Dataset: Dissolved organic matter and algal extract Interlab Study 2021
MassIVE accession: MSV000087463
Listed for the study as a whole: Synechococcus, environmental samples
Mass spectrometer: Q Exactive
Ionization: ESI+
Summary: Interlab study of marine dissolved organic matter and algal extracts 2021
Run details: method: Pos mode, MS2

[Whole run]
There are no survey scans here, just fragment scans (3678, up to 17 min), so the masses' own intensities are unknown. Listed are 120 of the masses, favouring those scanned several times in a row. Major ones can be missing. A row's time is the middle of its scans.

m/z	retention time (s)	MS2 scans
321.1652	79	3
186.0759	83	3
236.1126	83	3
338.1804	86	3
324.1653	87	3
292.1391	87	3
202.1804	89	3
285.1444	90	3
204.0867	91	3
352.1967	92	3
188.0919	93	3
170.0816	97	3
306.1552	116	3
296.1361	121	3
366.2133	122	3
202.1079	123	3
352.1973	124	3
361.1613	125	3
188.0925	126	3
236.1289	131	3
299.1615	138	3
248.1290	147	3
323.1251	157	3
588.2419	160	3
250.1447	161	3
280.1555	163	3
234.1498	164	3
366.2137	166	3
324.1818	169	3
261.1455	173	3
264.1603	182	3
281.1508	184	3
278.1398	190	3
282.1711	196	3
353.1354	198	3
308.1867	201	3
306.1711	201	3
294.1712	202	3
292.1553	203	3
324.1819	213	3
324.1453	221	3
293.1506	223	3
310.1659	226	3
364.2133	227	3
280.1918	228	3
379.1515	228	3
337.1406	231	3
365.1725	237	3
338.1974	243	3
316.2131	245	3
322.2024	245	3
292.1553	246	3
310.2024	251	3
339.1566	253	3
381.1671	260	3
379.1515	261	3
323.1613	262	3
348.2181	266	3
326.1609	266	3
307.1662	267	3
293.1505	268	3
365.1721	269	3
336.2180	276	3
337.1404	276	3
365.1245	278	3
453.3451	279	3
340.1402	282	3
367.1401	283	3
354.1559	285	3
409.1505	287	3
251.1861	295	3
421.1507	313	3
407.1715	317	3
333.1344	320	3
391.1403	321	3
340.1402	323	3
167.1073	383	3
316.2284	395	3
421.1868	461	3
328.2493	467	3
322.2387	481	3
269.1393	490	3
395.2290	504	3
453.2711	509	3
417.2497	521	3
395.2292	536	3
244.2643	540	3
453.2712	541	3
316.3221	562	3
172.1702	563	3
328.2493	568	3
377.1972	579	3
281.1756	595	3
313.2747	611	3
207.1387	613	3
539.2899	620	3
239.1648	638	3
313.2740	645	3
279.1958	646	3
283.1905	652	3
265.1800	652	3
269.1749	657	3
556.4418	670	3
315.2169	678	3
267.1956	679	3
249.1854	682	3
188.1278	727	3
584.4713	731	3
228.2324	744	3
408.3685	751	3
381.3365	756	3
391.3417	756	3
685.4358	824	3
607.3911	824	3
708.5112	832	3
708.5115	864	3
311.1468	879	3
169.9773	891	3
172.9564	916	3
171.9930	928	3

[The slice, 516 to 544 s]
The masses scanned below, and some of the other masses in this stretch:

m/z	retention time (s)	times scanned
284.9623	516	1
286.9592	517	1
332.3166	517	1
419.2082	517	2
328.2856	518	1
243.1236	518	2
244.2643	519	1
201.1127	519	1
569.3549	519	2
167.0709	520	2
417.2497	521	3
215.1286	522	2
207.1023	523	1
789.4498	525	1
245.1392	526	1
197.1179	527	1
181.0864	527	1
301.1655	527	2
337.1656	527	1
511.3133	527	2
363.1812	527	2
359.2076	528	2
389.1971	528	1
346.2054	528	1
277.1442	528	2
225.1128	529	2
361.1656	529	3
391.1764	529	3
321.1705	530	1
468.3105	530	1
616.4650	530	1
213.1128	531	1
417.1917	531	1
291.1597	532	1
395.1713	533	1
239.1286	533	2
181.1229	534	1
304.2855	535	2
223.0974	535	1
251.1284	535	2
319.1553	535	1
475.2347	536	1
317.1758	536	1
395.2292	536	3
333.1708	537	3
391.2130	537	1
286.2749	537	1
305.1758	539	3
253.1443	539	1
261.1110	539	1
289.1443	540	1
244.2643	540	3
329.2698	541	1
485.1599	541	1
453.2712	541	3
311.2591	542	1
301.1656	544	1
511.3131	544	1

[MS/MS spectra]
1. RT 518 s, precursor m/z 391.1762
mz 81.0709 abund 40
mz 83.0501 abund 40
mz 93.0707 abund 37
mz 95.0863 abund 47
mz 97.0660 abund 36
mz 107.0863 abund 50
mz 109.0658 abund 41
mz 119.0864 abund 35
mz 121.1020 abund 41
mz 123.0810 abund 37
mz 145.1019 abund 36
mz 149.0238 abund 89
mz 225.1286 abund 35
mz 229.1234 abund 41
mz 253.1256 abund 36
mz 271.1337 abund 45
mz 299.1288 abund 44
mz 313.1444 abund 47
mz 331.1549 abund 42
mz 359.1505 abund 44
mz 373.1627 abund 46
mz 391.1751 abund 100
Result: C21H27O7+; most likely C21H26O7 as [M+H]+. No structure assigned.
Assigned peaks: 81.0709 C6H9+ | 83.0501 C5H7O+ | 93.0707 C7H9+ | 95.0863 C7H11+ | 97.0660 C6H9O+ | 107.0863 C8H11+ | 109.0658 C7H9O+ | 119.0864 C9H11+ | 145.1019 C11H13+ | 149.0238 C8H5O3+ | 225.1286 C16H17O+ | 229.1234 C15H17O2+ | 271.1337 C17H19O3+ | 299.1288 C18H19O4+ loss of C3H8O3 | 313.1444 C19H21O4+ loss of C2H6O3 | 331.1549 C19H23O5+ loss of C2H4O2 | 359.1505 C20H23O6+ loss of CH4O | 391.1751 precursor
Possible structures for C21H26O7 [M+H]+ (probability): Salvinorin B, COC(=O)C1CC(O)C(=O)C2C1(C)CCC1C(=O)OC(c3ccoc3)CC12C (0.39) | C=C1CC23CC1(O)CCC2C12C=COC(O1)C(C)(C(=O)OC)C2C3C(=O)OC (0.07) | COC(=O)C1=CCCC2C1(C)CCC1C(=O)OC(C3=CC(O)OC3=O)CC12C (0.05) | not listed (0.49)

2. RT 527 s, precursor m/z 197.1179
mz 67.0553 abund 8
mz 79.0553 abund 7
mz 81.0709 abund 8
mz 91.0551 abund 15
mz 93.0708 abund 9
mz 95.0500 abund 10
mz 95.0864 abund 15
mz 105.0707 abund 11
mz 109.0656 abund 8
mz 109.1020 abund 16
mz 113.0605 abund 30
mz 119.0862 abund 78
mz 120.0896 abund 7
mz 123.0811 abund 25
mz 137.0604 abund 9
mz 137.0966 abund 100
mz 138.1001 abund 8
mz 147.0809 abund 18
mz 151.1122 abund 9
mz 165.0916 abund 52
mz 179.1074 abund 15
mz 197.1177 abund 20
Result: Composition C11H17O3+; not identified further.
Assigned peaks: 67.0553 C5H7+ | 79.0553 C6H7+ | 81.0709 C6H9+ | 91.0551 C7H7+ | 93.0708 C7H9+ | 95.0500 C6H7O+ | 95.0864 C7H11+ | 105.0707 C8H9+ loss of C3H8O3 | 109.0656 C7H9O+ loss of C4H8O2 | 109.1020 C8H13+ loss of C3H4O3 | 113.0605 C6H9O2+ loss of C5H8O | 119.0862 C9H11+ loss of C2H6O3 | 137.0604 C8H9O2+ loss of C3H8O | 137.0966 C9H13O+ loss of C2H4O2 | 147.0809 C10H11O+ | 151.1122 C10H15O+ loss of CH2O2 | 165.0916 C10H13O2+ loss of CH4O | 179.1074 C11H15O2+ loss of H2O | 197.1177 precursor

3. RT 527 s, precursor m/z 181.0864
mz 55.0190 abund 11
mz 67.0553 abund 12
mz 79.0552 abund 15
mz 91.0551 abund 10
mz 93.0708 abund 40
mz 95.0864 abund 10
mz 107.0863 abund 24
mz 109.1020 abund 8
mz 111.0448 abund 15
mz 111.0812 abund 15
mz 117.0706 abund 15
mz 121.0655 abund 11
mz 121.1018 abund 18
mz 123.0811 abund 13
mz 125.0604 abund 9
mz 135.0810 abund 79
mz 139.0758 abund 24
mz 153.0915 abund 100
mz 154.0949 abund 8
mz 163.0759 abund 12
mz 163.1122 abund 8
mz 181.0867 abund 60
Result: Composition C10H13O3+; not identified further.
Assigned peaks: 55.0190 C3H3O+ | 67.0553 C5H7+ | 79.0552 C6H7+ | 91.0551 C7H7+ loss of C3H6O3 | 93.0708 C7H9+ loss of C3H4O3 | 95.0864 C7H11+ loss of C3H2O3 | 107.0863 C8H11+ loss of C2H2O3 | 109.1020 C8H13+ loss of C2O3 | 111.0448 C6H7O2+ loss of C4H6O | 111.0812 C7H11O+ loss of C3H2O2 | 117.0706 C9H9+ loss of CH2O2 + H2O | 121.0655 C8H9O+ loss of C2H4O2 | 125.0604 C7H9O2+ loss of C3H4O | 135.0810 C9H11O+ loss of CH2O2 | 139.0758 C8H11O2+ loss of C2H2O | 153.0915 C9H13O2+ loss of CO | 163.0759 C10H11O2+ loss of H2O | 181.0867 precursor

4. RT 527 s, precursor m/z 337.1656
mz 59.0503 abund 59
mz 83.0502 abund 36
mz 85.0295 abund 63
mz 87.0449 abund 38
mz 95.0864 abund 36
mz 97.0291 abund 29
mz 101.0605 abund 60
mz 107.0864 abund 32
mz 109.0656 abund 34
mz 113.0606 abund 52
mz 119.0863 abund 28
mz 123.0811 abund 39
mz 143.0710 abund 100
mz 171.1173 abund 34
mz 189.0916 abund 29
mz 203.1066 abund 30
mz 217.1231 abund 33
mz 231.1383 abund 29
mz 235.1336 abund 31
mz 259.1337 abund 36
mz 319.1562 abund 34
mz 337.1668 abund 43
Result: C18H25O6+; most likely C18H24O6 as [M+H]+. No structure assigned.
Assigned peaks: 59.0503 C3H7O+ | 83.0502 C5H7O+ | 85.0295 C4H5O2+ | 87.0449 C4H7O2+ | 95.0864 C7H11+ | 97.0291 C5H5O2+ | 101.0605 C5H9O2+ | 107.0864 C8H11+ | 109.0656 C7H9O+ | 113.0606 C6H9O2+ | 119.0863 C9H11+ | 143.0710 C7H11O3+ | 171.1173 C13H15+ | 189.0916 C12H13O2+ | 203.1066 C13H15O2+ | 217.1231 C14H17O2+ | 231.1383 C15H19O2+ | 235.1336 C14H19O3+ | 259.1337 C16H19O3+ loss of C2H6O3 | 319.1562 C18H23O5+ loss of H2O | 337.1668 precursor

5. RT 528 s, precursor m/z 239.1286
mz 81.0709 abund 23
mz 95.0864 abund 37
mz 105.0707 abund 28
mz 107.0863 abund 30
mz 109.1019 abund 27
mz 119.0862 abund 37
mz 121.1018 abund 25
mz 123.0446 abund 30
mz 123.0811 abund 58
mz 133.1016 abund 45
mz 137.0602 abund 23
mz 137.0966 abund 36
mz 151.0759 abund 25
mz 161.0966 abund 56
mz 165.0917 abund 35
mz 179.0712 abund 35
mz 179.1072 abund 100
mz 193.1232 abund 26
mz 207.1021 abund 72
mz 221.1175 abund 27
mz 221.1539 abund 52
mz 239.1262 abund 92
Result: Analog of Methyl jasmonate (CCC=CCC1C(=O)CCC1CC(=O)OC); mass difference +13.9793, +O -H2. Ion C13H19O4+, neutral C13H18O4. The formula is firmer than the structure.
Assigned peaks: 81.0709 C6H9+ | 95.0864 C7H11+ | 105.0707 C8H9+ | 107.0863 C8H11+ | 109.1019 C8H13+ | 119.0862 C9H11+ | 123.0446 C7H7O2+ | 137.0602 C8H9O2+ | 137.0966 C9H13O+ | 151.0759 C9H11O2+ loss of C4H8O2 | 161.0966 C11H13O+ loss of C2H6O3 | 165.0917 C10H13O2+ loss of C3H6O2 | 179.0712 C10H11O3+ loss of C3H8O | 179.1072 C11H15O2+ loss of C2H4O2 | 193.1232 C12H17O2+ loss of CH2O2 | 207.1021 C12H15O3+ loss of CH4O | 221.1175 C13H17O3+ loss of H2O | 239.1262 precursor

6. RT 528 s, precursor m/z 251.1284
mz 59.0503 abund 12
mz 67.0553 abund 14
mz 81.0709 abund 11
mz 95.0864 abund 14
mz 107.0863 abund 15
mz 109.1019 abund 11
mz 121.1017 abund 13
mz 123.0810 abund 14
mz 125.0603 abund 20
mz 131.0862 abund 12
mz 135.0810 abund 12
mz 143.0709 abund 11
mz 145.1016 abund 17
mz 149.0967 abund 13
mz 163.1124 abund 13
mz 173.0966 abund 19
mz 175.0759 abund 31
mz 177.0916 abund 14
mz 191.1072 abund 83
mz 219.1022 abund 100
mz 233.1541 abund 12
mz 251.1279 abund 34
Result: Composition C14H19O4+; not identified further.
Assigned peaks: 59.0503 C3H7O+ | 67.0553 C5H7+ | 81.0709 C6H9+ | 95.0864 C7H11+ | 107.0863 C8H11+ | 109.1019 C8H13+ | 125.0603 C7H9O2+ | 131.0862 C10H11+ | 135.0810 C9H11O+ | 143.0709 C7H11O3+ | 145.1016 C11H13+ | 149.0967 C10H13O+ | 163.1124 C11H15O+ loss of C3H4O3 | 173.0966 C12H13O+ loss of C2H6O3 | 175.0759 C11H11O2+ loss of C3H8O2 | 177.0916 C11H13O2+ loss of C3H6O2 | 191.1072 C12H15O2+ loss of C2H4O2 | 219.1022 C13H15O3+ loss of CH4O | 251.1279 precursor

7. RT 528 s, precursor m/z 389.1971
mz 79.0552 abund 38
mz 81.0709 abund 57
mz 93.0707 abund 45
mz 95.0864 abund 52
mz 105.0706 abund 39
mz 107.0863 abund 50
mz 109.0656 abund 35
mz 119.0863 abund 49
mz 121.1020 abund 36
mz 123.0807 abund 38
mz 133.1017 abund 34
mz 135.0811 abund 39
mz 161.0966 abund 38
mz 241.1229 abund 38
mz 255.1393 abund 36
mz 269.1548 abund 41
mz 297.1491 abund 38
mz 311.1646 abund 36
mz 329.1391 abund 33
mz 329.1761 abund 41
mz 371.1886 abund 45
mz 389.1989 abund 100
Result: Composition C22H29O6+; not identified further.
Assigned peaks: 79.0552 C6H7+ | 81.0709 C6H9+ | 93.0707 C7H9+ | 95.0864 C7H11+ | 105.0706 C8H9+ | 107.0863 C8H11+ | 109.0656 C7H9O+ | 119.0863 C9H11+ | 135.0811 C9H11O+ | 161.0966 C11H13O+ | 241.1229 C16H17O2+ | 255.1393 C17H19O2+ | 269.1548 C18H21O2+ | 297.1491 C19H21O3+ loss of C3H8O3 | 311.1646 C20H23O3+ loss of C2H6O3 | 329.1391 C19H21O5+ loss of C3H8O | 329.1761 C20H25O4+ loss of C2H4O2 | 371.1886 C22H27O5+ loss of H2O | 389.1989 precursor

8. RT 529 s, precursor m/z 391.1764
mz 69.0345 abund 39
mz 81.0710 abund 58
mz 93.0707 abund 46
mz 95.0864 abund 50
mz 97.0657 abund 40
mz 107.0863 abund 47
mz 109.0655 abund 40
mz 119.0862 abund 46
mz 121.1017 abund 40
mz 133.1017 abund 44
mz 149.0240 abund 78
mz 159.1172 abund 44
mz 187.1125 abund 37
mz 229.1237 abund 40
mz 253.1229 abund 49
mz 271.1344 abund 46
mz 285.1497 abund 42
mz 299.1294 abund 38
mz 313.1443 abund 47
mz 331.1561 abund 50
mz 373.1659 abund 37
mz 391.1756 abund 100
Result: C21H27O7+; most likely C21H26O7 as [M+H]+. No structure assigned.
Assigned peaks: 69.0345 C4H5O+ | 81.0710 C6H9+ | 93.0707 C7H9+ | 95.0864 C7H11+ | 97.0657 C6H9O+ | 107.0863 C8H11+ | 109.0655 C7H9O+ | 119.0862 C9H11+ | 149.0240 C8H5O3+ | 159.1172 C12H15+ | 187.1125 C13H15O+ | 229.1237 C15H17O2+ | 253.1229 C17H17O2+ | 271.1344 C17H19O3+ | 285.1497 C18H21O3+ | 299.1294 C18H19O4+ loss of C3H8O3 | 313.1443 C19H21O4+ loss of C2H6O3 | 331.1561 C19H23O5+ loss of C2H4O2 | 373.1659 C21H25O6+ loss of H2O | 391.1756 precursor
Possible structures for C21H26O7 [M+H]+ (probability): Salvinorin B, COC(=O)C1CC(O)C(=O)C2C1(C)CCC1C(=O)OC(c3ccoc3)CC12C (0.39) | C=C1CC23CC1(O)CCC2C12C=COC(O1)C(C)(C(=O)OC)C2C3C(=O)OC (0.08) | C=C1CC23CC1(O)CCC2C12CCCC(C(=O)OC)(C(=O)O1)C2C3C(=O)OC (0.08) | COC1C(=O)C=C(C)C2CC3OC(=O)CC4C(C)C(=O)C5(O)OCC34C5C21C (0.03) | not listed (0.42)

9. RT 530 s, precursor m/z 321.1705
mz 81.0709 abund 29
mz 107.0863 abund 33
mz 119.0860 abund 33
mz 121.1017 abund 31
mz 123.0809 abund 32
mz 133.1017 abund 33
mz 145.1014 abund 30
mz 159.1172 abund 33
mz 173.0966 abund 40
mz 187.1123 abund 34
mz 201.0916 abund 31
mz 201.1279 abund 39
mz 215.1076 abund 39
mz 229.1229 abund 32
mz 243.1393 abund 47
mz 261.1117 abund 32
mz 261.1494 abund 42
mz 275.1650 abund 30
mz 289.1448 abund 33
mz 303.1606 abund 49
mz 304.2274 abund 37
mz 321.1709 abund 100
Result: C18H25O5+; most likely C18H24O5 as [M+H]+. No structure assigned.
Assigned peaks: 81.0709 C6H9+ | 107.0863 C8H11+ | 119.0860 C9H11+ | 145.1014 C11H13+ | 159.1172 C12H15+ | 173.0966 C12H13O+ | 187.1123 C13H15O+ | 201.0916 C13H13O2+ | 201.1279 C14H17O+ | 215.1076 C14H15O2+ | 229.1229 C15H17O2+ loss of C3H8O3 | 243.1393 C16H19O2+ loss of C2H6O3 | 261.1117 C15H17O4+ loss of C3H8O | 261.1494 C16H21O3+ loss of C2H4O2 | 275.1650 C17H23O3+ loss of CH2O2 | 289.1448 C17H21O4+ loss of CH4O | 303.1606 C18H23O4+ loss of H2O | 321.1709 precursor

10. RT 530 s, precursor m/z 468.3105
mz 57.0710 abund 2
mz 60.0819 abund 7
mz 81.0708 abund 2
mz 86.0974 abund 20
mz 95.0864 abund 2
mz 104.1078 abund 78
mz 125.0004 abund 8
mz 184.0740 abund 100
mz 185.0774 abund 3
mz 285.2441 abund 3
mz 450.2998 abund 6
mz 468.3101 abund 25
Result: [M+H]+ of LPC 14:0, C22H46NO7P (rule-based lipid annotation). The spectrum gives chain length, not branching or attachment site.
Assigned peaks: 60.0819 C3H10N+ | 86.0974 C5H12N+ | 104.1078 C5H14NO+ | 125.0004 C2H6O4P+ | 184.0740 C5H15NO4P+ | 450.2998 C22H45NO6P+ loss of H2O | 468.3101 precursor

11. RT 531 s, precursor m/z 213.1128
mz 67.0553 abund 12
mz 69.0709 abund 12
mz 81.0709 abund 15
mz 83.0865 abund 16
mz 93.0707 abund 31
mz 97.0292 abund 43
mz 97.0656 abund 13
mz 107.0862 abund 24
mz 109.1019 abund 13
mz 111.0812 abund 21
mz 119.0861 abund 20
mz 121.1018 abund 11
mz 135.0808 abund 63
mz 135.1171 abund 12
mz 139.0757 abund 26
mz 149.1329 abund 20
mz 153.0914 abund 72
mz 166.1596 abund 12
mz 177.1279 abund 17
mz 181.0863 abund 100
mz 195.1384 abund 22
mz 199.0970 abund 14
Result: Composition C11H17O4+; not identified further.
Assigned peaks: 67.0553 C5H7+ | 69.0709 C5H9+ | 81.0709 C6H9+ | 83.0865 C6H11+ | 93.0707 C7H9+ | 97.0292 C5H5O2+ | 97.0656 C6H9O+ | 107.0862 C8H11+ | 109.1019 C8H13+ | 111.0812 C7H11O+ | 119.0861 C9H11+ loss of C2H6O4 | 135.0808 C9H11O+ loss of C2H6O3 | 135.1171 C10H15+ loss of CH2O4 | 139.0757 C8H11O2+ loss of C3H6O2 | 153.0914 C9H13O2+ loss of C2H4O2 | 181.0863 C10H13O3+ loss of CH4O | 199.0970 C10H15O4+ loss of CH2

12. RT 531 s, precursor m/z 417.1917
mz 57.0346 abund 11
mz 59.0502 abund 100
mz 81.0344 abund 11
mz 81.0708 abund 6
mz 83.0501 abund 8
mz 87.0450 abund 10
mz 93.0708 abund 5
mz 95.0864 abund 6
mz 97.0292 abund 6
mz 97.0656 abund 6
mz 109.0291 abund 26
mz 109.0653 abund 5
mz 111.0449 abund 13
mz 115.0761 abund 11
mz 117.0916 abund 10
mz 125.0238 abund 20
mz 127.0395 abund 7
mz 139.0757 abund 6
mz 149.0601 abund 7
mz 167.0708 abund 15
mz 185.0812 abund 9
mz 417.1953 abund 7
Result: Composition C23H29O7+; not identified further.
Assigned peaks: 57.0346 C3H5O+ | 59.0502 C3H7O+ | 81.0344 C5H5O+ | 81.0708 C6H9+ | 83.0501 C5H7O+ | 87.0450 C4H7O2+ | 93.0708 C7H9+ | 95.0864 C7H11+ | 97.0292 C5H5O2+ | 97.0656 C6H9O+ | 109.0291 C6H5O2+ | 109.0653 C7H9O+ | 111.0449 C6H7O2+ | 115.0761 C6H11O2+ | 117.0916 C6H13O2+ | 125.0238 C6H5O3+ | 127.0395 C6H7O3+ | 139.0757 C8H11O2+ | 149.0601 C9H9O2+ | 167.0708 C9H11O3+ | 185.0812 C9H13O4+ | 417.1953 precursor

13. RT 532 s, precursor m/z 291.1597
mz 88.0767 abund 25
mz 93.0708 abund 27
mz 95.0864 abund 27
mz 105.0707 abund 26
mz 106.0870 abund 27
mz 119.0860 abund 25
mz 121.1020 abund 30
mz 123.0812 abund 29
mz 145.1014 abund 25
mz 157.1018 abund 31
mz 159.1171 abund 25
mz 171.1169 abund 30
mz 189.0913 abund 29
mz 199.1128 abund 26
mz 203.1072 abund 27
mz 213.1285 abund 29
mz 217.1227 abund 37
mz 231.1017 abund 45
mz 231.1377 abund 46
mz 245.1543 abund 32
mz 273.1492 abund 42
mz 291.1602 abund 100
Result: Composition C17H23O4+; not identified further.
Assigned peaks: 93.0708 C7H9+ | 95.0864 C7H11+ | 105.0707 C8H9+ | 119.0860 C9H11+ | 145.1014 C11H13+ | 157.1018 C12H13+ | 159.1171 C12H15+ | 171.1169 C13H15+ | 189.0913 C12H13O2+ | 199.1128 C14H15O+ loss of C3H8O3 | 203.1072 C13H15O2+ loss of C4H8O2 | 213.1285 C15H17O+ loss of C2H6O3 | 217.1227 C14H17O2+ loss of C3H6O2 | 231.1017 C14H15O3+ loss of C3H8O | 231.1377 C15H19O2+ loss of C2H4O2 | 245.1543 C16H21O2+ loss of CH2O2 | 273.1492 C17H21O3+ loss of H2O | 291.1602 precursor

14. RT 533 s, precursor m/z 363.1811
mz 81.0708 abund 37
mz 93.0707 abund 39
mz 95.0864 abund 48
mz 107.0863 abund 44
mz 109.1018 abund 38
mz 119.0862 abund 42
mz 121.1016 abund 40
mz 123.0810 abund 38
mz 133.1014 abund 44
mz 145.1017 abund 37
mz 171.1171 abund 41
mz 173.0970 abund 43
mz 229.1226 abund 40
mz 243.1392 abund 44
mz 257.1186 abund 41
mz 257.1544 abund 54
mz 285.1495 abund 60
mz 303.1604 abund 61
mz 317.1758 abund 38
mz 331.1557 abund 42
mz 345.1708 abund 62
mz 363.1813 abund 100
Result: C20H27O6+; most likely C20H26O6 as [M+H]+. No structure assigned.
Assigned peaks: 81.0708 C6H9+ | 93.0707 C7H9+ | 95.0864 C7H11+ | 107.0863 C8H11+ | 109.1018 C8H13+ | 119.0862 C9H11+ | 145.1017 C11H13+ | 171.1171 C13H15+ | 173.0970 C12H13O+ | 229.1226 C15H17O2+ | 243.1392 C16H19O2+ | 257.1186 C16H17O3+ | 257.1544 C17H21O2+ | 285.1495 C18H21O3+ loss of C2H6O3 | 303.1604 C18H23O4+ loss of C2H4O2 | 317.1758 C19H25O4+ loss of CH2O2 | 331.1557 C19H23O5+ loss of CH4O | 345.1708 C20H25O5+ loss of H2O | 363.1813 precursor

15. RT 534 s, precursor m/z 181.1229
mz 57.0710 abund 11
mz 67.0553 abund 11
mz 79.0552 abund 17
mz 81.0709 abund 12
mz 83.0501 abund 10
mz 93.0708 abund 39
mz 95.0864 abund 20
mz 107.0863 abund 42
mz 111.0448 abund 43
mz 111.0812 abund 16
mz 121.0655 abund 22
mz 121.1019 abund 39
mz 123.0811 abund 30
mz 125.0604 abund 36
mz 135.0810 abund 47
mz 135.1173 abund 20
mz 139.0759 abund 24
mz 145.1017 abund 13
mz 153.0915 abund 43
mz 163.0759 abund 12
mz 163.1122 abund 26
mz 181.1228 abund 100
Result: C11H17O2+; most likely C11H16O2 as [M+H]+. No structure assigned.
Assigned peaks: 57.0710 C4H9+ | 67.0553 C5H7+ | 79.0552 C6H7+ | 81.0709 C6H9+ | 83.0501 C5H7O+ loss of C6H10O | 93.0708 C7H9+ loss of C4H8O2 | 95.0864 C7H11+ loss of C4H6O2 | 107.0863 C8H11+ loss of C3H6O2 | 111.0448 C6H7O2+ loss of C5H10 | 111.0812 C7H11O+ loss of C4H6O | 121.0655 C8H9O+ loss of C3H8O | 125.0604 C7H9O2+ loss of C4H8 | 135.0810 C9H11O+ loss of C2H6O | 135.1173 C10H15+ loss of CH2O2 | 139.0759 C8H11O2+ loss of C3H6 | 145.1017 C11H13+ loss of 2 H2O | 153.0915 C9H13O2+ loss of C2H4 | 163.1122 C11H15O+ loss of H2O | 181.1228 precursor

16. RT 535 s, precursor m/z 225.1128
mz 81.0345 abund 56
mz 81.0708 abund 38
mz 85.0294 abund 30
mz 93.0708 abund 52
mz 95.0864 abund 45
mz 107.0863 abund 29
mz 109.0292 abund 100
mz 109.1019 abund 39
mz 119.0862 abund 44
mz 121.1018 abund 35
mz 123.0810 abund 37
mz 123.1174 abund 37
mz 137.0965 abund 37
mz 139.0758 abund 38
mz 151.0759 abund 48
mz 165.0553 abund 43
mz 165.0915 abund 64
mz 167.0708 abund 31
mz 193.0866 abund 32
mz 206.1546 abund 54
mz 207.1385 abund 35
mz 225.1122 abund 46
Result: Composition C12H17O4+; not identified further.
Assigned peaks: 81.0345 C5H5O+ | 81.0708 C6H9+ | 85.0294 C4H5O2+ | 93.0708 C7H9+ | 95.0864 C7H11+ | 107.0863 C8H11+ | 109.0292 C6H5O2+ | 109.1019 C8H13+ | 119.0862 C9H11+ | 123.1174 C9H15+ | 137.0965 C9H13O+ loss of C3H4O3 | 139.0758 C8H11O2+ loss of C4H6O2 | 151.0759 C9H11O2+ loss of C3H6O2 | 165.0553 C9H9O3+ loss of C3H8O | 165.0915 C10H13O2+ loss of C2H4O2 | 167.0708 C9H11O3+ loss of C3H6O | 193.0866 C11H13O3+ loss of CH4O | 225.1122 precursor

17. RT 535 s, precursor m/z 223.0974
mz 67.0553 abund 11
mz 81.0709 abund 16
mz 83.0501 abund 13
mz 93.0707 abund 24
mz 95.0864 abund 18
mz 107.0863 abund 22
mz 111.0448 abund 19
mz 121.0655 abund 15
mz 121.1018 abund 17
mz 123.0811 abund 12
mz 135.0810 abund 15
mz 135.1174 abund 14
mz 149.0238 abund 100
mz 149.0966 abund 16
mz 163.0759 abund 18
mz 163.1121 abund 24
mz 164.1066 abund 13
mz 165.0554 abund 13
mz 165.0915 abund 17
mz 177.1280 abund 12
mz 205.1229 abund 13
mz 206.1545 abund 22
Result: C12H15O4+; most likely C12H14O4 as [M+H]+. No structure assigned.
Assigned peaks: 67.0553 C5H7+ | 81.0709 C6H9+ | 83.0501 C5H7O+ | 93.0707 C7H9+ | 95.0864 C7H11+ | 107.0863 C8H11+ | 111.0448 C6H7O2+ | 121.0655 C8H9O+ | 135.0810 C9H11O+ loss of C3H4O3 | 135.1174 C10H15+ loss of C2O4 | 149.0238 C8H5O3+ loss of C4H10O | 149.0966 C10H13O+ loss of C2H2O3 | 163.0759 C10H11O2+ loss of C2H4O2 | 165.0554 C9H9O3+ loss of C3H6O | 165.0915 C10H13O2+ loss of C2H2O2
Possible structures for C12H14O4 [M+H]+ (probability): Monobutyl phthalate, CCCCOC(=O)c1ccccc1C(=O)O (0.29) | Diethyl phthalate, CCOC(=O)c1ccccc1C(=O)OCC (0.12) | not listed (0.59)

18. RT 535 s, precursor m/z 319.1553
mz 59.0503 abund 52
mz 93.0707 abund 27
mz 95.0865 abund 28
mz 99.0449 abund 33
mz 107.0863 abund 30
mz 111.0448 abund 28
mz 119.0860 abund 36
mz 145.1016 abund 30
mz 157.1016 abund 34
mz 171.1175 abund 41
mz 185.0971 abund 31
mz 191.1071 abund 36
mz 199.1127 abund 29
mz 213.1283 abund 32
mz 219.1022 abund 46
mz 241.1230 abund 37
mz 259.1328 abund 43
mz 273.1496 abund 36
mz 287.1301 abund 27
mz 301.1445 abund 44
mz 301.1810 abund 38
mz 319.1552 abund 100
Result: Composition C18H23O5+; not identified further.
Assigned peaks: 59.0503 C3H7O+ | 93.0707 C7H9+ | 95.0865 C7H11+ | 99.0449 C5H7O2+ | 107.0863 C8H11+ | 111.0448 C6H7O2+ | 119.0860 C9H11+ | 145.1016 C11H13+ | 157.1016 C12H13+ | 171.1175 C13H15+ | 185.0971 C13H13O+ | 191.1071 C12H15O2+ | 199.1127 C14H15O+ | 213.1283 C15H17O+ | 219.1022 C13H15O3+ | 241.1230 C16H17O2+ loss of C2H6O3 | 259.1328 C16H19O3+ loss of C2H4O2 | 273.1496 C17H21O3+ loss of CH2O2 | 287.1301 C17H19O4+ loss of CH4O | 301.1445 C18H21O4+ loss of H2O | 319.1552 precursor
Possible structures for C18H22O5 [M+H]+ (probability): COC1C=C2C=C3OC(=O)C(C)=C3CC2(C)C(C)C1OC(C)=O (0.06) | COC(=O)C1(C)CCCC2(C)c3cc(=O)oc(=O)cc3CCC12 (0.04) | not listed (0.90)

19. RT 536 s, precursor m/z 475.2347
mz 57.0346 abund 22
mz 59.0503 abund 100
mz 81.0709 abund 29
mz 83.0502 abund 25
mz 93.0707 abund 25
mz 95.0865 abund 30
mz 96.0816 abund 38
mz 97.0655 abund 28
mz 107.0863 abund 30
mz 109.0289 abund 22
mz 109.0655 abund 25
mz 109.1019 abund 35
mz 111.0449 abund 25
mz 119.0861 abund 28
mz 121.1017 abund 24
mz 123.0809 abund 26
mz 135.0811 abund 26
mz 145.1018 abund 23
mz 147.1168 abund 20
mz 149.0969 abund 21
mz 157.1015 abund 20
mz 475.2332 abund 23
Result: Ion formula probably C26H35O8+.
Assigned peaks: 57.0346 C3H5O+ | 59.0503 C3H7O+ | 81.0709 C6H9+ | 83.0502 C5H7O+ | 93.0707 C7H9+ | 95.0865 C7H11+ | 97.0655 C6H9O+ | 107.0863 C8H11+ | 109.0289 C6H5O2+ | 109.0655 C7H9O+ | 109.1019 C8H13+ | 111.0449 C6H7O2+ | 119.0861 C9H11+ | 135.0811 C9H11O+ | 145.1018 C11H13+ | 147.1168 C11H15+ | 149.0969 C10H13O+ | 157.1015 C12H13+ | 475.2332 precursor

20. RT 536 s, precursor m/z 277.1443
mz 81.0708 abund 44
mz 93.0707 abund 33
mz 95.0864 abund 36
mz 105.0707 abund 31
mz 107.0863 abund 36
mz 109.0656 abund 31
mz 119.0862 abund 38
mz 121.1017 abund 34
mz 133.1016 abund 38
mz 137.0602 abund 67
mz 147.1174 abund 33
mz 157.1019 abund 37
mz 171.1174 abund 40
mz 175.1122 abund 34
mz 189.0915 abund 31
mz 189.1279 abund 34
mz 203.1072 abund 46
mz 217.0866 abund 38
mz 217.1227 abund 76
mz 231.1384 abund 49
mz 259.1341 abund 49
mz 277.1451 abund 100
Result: Composition C16H21O4+; not identified further.
Assigned peaks: 81.0708 C6H9+ | 93.0707 C7H9+ | 95.0864 C7H11+ | 105.0707 C8H9+ | 107.0863 C8H11+ | 109.0656 C7H9O+ | 119.0862 C9H11+ | 137.0602 C8H9O2+ | 147.1174 C11H15+ | 157.1019 C12H13+ | 171.1174 C13H15+ | 175.1122 C12H15O+ | 189.0915 C12H13O2+ loss of C4H8O2 | 189.1279 C13H17O+ loss of C3H4O3 | 203.1072 C13H15O2+ loss of C3H6O2 | 217.0866 C13H13O3+ loss of C3H8O | 217.1227 C14H17O2+ loss of C2H4O2 | 231.1384 C15H19O2+ loss of CH2O2 | 259.1341 C16H19O3+ loss of H2O | 277.1451 precursor

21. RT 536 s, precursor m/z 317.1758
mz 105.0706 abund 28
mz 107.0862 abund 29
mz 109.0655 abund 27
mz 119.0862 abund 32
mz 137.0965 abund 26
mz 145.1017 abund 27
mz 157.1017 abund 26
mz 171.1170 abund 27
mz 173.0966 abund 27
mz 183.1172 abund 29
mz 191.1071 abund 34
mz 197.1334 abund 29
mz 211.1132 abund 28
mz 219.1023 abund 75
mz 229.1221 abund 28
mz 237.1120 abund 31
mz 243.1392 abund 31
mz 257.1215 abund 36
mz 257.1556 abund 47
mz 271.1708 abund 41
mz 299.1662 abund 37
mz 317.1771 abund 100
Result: Composition C19H25O4+; not identified further.
Assigned peaks: 105.0706 C8H9+ | 107.0862 C8H11+ | 109.0655 C7H9O+ | 119.0862 C9H11+ | 137.0965 C9H13O+ | 145.1017 C11H13+ | 157.1017 C12H13+ | 171.1170 C13H15+ | 173.0966 C12H13O+ | 183.1172 C14H15+ | 191.1071 C12H15O2+ | 197.1334 C15H17+ | 211.1132 C15H15O+ | 219.1023 C13H15O3+ loss of C6H10O | 229.1221 C15H17O2+ loss of C4H8O2 | 237.1120 C13H17O4+ loss of C6H8 | 243.1392 C16H19O2+ loss of C3H6O2 | 257.1556 C17H21O2+ loss of C2H4O2 | 271.1708 C18H23O2+ loss of CH2O2 | 299.1662 C19H23O3+ loss of H2O | 317.1771 precursor

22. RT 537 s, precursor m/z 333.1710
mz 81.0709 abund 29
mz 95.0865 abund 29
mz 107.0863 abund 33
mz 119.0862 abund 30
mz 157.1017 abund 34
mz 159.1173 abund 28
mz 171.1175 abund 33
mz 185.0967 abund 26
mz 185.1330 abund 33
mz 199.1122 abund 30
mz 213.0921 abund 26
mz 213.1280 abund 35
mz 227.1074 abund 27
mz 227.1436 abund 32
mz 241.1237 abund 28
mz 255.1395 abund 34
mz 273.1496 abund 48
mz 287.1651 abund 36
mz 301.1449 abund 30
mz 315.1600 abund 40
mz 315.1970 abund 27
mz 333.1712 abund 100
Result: Composition C19H25O5+; not identified further.
Assigned peaks: 81.0709 C6H9+ | 95.0865 C7H11+ | 107.0863 C8H11+ | 119.0862 C9H11+ | 157.1017 C12H13+ | 159.1173 C12H15+ | 171.1175 C13H15+ | 185.0967 C13H13O+ | 185.1330 C14H17+ | 199.1122 C14H15O+ | 213.0921 C14H13O2+ | 213.1280 C15H17O+ | 227.1074 C15H15O2+ | 227.1436 C16H19O+ | 241.1237 C16H17O2+ loss of C3H8O3 | 255.1395 C17H19O2+ loss of C2H6O3 | 273.1496 C17H21O3+ loss of C2H4O2 | 287.1651 C18H23O3+ loss of CH2O2 | 301.1449 C18H21O4+ loss of CH4O | 315.1600 C19H23O4+ loss of H2O | 333.1712 precursor

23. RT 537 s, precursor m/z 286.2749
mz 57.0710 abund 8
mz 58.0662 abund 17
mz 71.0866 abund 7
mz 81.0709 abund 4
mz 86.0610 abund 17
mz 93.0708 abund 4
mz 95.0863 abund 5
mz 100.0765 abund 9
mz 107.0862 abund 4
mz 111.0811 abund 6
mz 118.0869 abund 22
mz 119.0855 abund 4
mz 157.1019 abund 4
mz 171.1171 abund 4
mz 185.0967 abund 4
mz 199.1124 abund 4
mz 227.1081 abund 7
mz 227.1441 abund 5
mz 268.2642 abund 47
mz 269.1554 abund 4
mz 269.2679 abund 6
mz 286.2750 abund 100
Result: Composition C17H36NO2+; not identified further.
Assigned peaks: 57.0710 C4H9+ | 58.0662 C3H8N+ | 71.0866 C5H11+ | 81.0709 C6H9+ | 86.0610 C4H8NO+ | 93.0708 C7H9+ | 95.0863 C7H11+ | 100.0765 C5H10NO+ | 107.0862 C8H11+ | 111.0811 C7H11O+ | 118.0869 C5H12NO2+ | 119.0855 C9H11+ | 268.2642 C17H34NO+ loss of H2O | 286.2750 precursor

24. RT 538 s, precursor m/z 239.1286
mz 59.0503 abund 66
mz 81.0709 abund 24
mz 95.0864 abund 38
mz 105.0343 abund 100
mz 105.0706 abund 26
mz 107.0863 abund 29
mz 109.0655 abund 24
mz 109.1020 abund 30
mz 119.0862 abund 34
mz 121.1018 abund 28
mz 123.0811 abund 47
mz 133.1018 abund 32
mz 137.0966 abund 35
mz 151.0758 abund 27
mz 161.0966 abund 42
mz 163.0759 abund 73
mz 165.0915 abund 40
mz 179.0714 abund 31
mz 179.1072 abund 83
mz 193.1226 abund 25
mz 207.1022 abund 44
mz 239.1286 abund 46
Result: C13H19O4+; most likely C13H18O4 as [M+H]+. No structure assigned. Likely class: Benzene and substituted derivatives.
Assigned peaks: 59.0503 C3H7O+ | 81.0709 C6H9+ | 95.0864 C7H11+ | 105.0343 C7H5O+ | 105.0706 C8H9+ | 107.0863 C8H11+ | 109.0655 C7H9O+ | 109.1020 C8H13+ | 119.0862 C9H11+ | 137.0966 C9H13O+ | 151.0758 C9H11O2+ loss of C4H8O2 | 161.0966 C11H13O+ loss of C2H6O3 | 163.0759 C10H11O2+ loss of C3H8O2 | 165.0915 C10H13O2+ loss of C3H6O2 | 179.0714 C10H11O3+ loss of C3H8O | 179.1072 C11H15O2+ loss of C2H4O2 | 193.1226 C12H17O2+ loss of CH2O2 | 207.1022 C12H15O3+ loss of CH4O | 239.1286 precursor

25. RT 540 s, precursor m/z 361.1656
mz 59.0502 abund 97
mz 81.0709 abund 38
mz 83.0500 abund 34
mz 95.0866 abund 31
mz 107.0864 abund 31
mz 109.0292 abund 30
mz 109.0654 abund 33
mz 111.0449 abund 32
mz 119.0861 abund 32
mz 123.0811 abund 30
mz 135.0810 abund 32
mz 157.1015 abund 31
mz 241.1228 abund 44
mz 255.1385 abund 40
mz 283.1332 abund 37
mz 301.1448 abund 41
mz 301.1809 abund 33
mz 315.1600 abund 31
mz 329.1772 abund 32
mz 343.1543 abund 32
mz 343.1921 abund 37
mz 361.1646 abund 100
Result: Composition C20H25O6+; not identified further.
Assigned peaks: 59.0502 C3H7O+ | 81.0709 C6H9+ | 83.0500 C5H7O+ | 95.0866 C7H11+ | 107.0864 C8H11+ | 109.0292 C6H5O2+ | 109.0654 C7H9O+ | 111.0449 C6H7O2+ | 119.0861 C9H11+ | 135.0810 C9H11O+ | 157.1015 C12H13+ | 241.1228 C16H17O2+ | 255.1385 C17H19O2+ | 283.1332 C18H19O3+ loss of C2H6O3 | 301.1448 C18H21O4+ loss of C2H4O2 | 315.1600 C19H23O4+ loss of CH2O2 | 343.1543 C20H23O5+ loss of H2O | 361.1646 precursor

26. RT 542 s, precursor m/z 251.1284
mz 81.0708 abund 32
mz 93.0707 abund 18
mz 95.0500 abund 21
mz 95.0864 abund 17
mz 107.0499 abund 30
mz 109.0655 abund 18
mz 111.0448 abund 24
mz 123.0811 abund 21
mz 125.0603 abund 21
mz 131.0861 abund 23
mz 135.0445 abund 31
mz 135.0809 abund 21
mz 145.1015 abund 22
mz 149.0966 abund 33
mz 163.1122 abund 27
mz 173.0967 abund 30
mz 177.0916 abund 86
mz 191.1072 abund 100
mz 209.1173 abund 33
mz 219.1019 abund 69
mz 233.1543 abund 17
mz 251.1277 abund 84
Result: Composition C12H20NaO4+; not identified further.
Assigned peaks: 81.0708 C6H9+ | 93.0707 C7H9+ | 95.0500 C6H7O+ | 95.0864 C7H11+ | 107.0499 C7H7O+ | 109.0655 C7H9O+ | 111.0448 C6H7O2+ | 125.0603 C7H9O2+ | 131.0861 C10H11+ | 135.0445 C8H7O2+ | 135.0809 C9H11O+ | 145.1015 C11H13+ | 149.0966 C10H13O+ | 163.1122 C11H15O+ | 173.0967 C12H13O+ | 177.0916 C11H13O2+ | 191.1072 C12H15O2+ | 209.1173 C12H17O3+ | 251.1277 precursor

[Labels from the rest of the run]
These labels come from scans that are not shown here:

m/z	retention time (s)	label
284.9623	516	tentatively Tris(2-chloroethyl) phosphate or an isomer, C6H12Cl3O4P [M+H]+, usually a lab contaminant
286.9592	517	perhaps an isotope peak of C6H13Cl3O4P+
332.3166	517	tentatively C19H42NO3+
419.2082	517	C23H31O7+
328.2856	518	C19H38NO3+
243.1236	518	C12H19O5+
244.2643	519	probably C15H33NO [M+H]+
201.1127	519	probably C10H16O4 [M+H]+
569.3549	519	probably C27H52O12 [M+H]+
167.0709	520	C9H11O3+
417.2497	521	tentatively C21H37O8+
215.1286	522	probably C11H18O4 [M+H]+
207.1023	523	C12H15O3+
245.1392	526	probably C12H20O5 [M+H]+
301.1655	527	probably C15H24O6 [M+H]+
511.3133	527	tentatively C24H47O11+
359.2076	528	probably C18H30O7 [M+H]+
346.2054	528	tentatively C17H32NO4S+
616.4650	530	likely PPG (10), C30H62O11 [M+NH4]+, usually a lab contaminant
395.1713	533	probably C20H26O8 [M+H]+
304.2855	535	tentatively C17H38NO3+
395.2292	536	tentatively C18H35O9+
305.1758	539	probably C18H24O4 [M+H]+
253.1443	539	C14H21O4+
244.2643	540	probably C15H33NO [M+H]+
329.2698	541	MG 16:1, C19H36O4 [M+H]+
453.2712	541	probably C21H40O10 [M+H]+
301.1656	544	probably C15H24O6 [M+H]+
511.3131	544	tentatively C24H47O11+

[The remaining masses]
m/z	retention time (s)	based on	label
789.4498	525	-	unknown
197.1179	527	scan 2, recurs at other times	C11H17O3+ (perhaps background, or a peak's tail)
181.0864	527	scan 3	C10H13O3+
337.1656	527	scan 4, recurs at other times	probably C18H24O6 [M+H]+ (perhaps background, or a peak's tail)
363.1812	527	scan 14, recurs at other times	probably C20H26O6 [M+H]+ (perhaps background, or a peak's tail)
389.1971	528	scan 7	C22H29O6+
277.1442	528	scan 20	C16H21O4+
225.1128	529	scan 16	C12H17O4+
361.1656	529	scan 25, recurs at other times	C20H25O6+ (perhaps background, or a peak's tail)
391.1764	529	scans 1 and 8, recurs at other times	probably C21H26O7 [M+H]+ (perhaps background, or a peak's tail)
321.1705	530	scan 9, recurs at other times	probably C18H24O5 [M+H]+ (perhaps background, or a peak's tail)
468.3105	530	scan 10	LPC 14:0, C22H46NO7P [M+H]+
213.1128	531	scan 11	C11H17O4+
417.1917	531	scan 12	C23H29O7+
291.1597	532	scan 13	C17H23O4+
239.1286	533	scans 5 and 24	probably C13H18O4 [M+H]+
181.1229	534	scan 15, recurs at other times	probably C11H16O2 [M+H]+ (perhaps background, or a peak's tail)
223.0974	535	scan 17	probably C12H14O4 [M+H]+
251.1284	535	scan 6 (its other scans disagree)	C14H19O4+
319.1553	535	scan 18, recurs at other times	C18H23O5+ (perhaps background, or a peak's tail)
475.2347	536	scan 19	tentatively C26H35O8+
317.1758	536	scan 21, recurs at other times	C19H25O4+ (perhaps background, or a peak's tail)
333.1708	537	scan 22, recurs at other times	C19H25O5+ (perhaps background, or a peak's tail)
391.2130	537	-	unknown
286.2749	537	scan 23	C17H36NO2+
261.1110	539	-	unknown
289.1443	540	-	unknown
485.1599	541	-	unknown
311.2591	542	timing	probably [M+H-H2O]+ of the molecule that gives 329.2698 (MG 16:1)

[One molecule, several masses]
- At 541 s, 2 masses probably come from one molecule, MG 16:1 (C19H36O4): 329.2698 [M+H]+ and 311.2591 [M+H-H2O]+.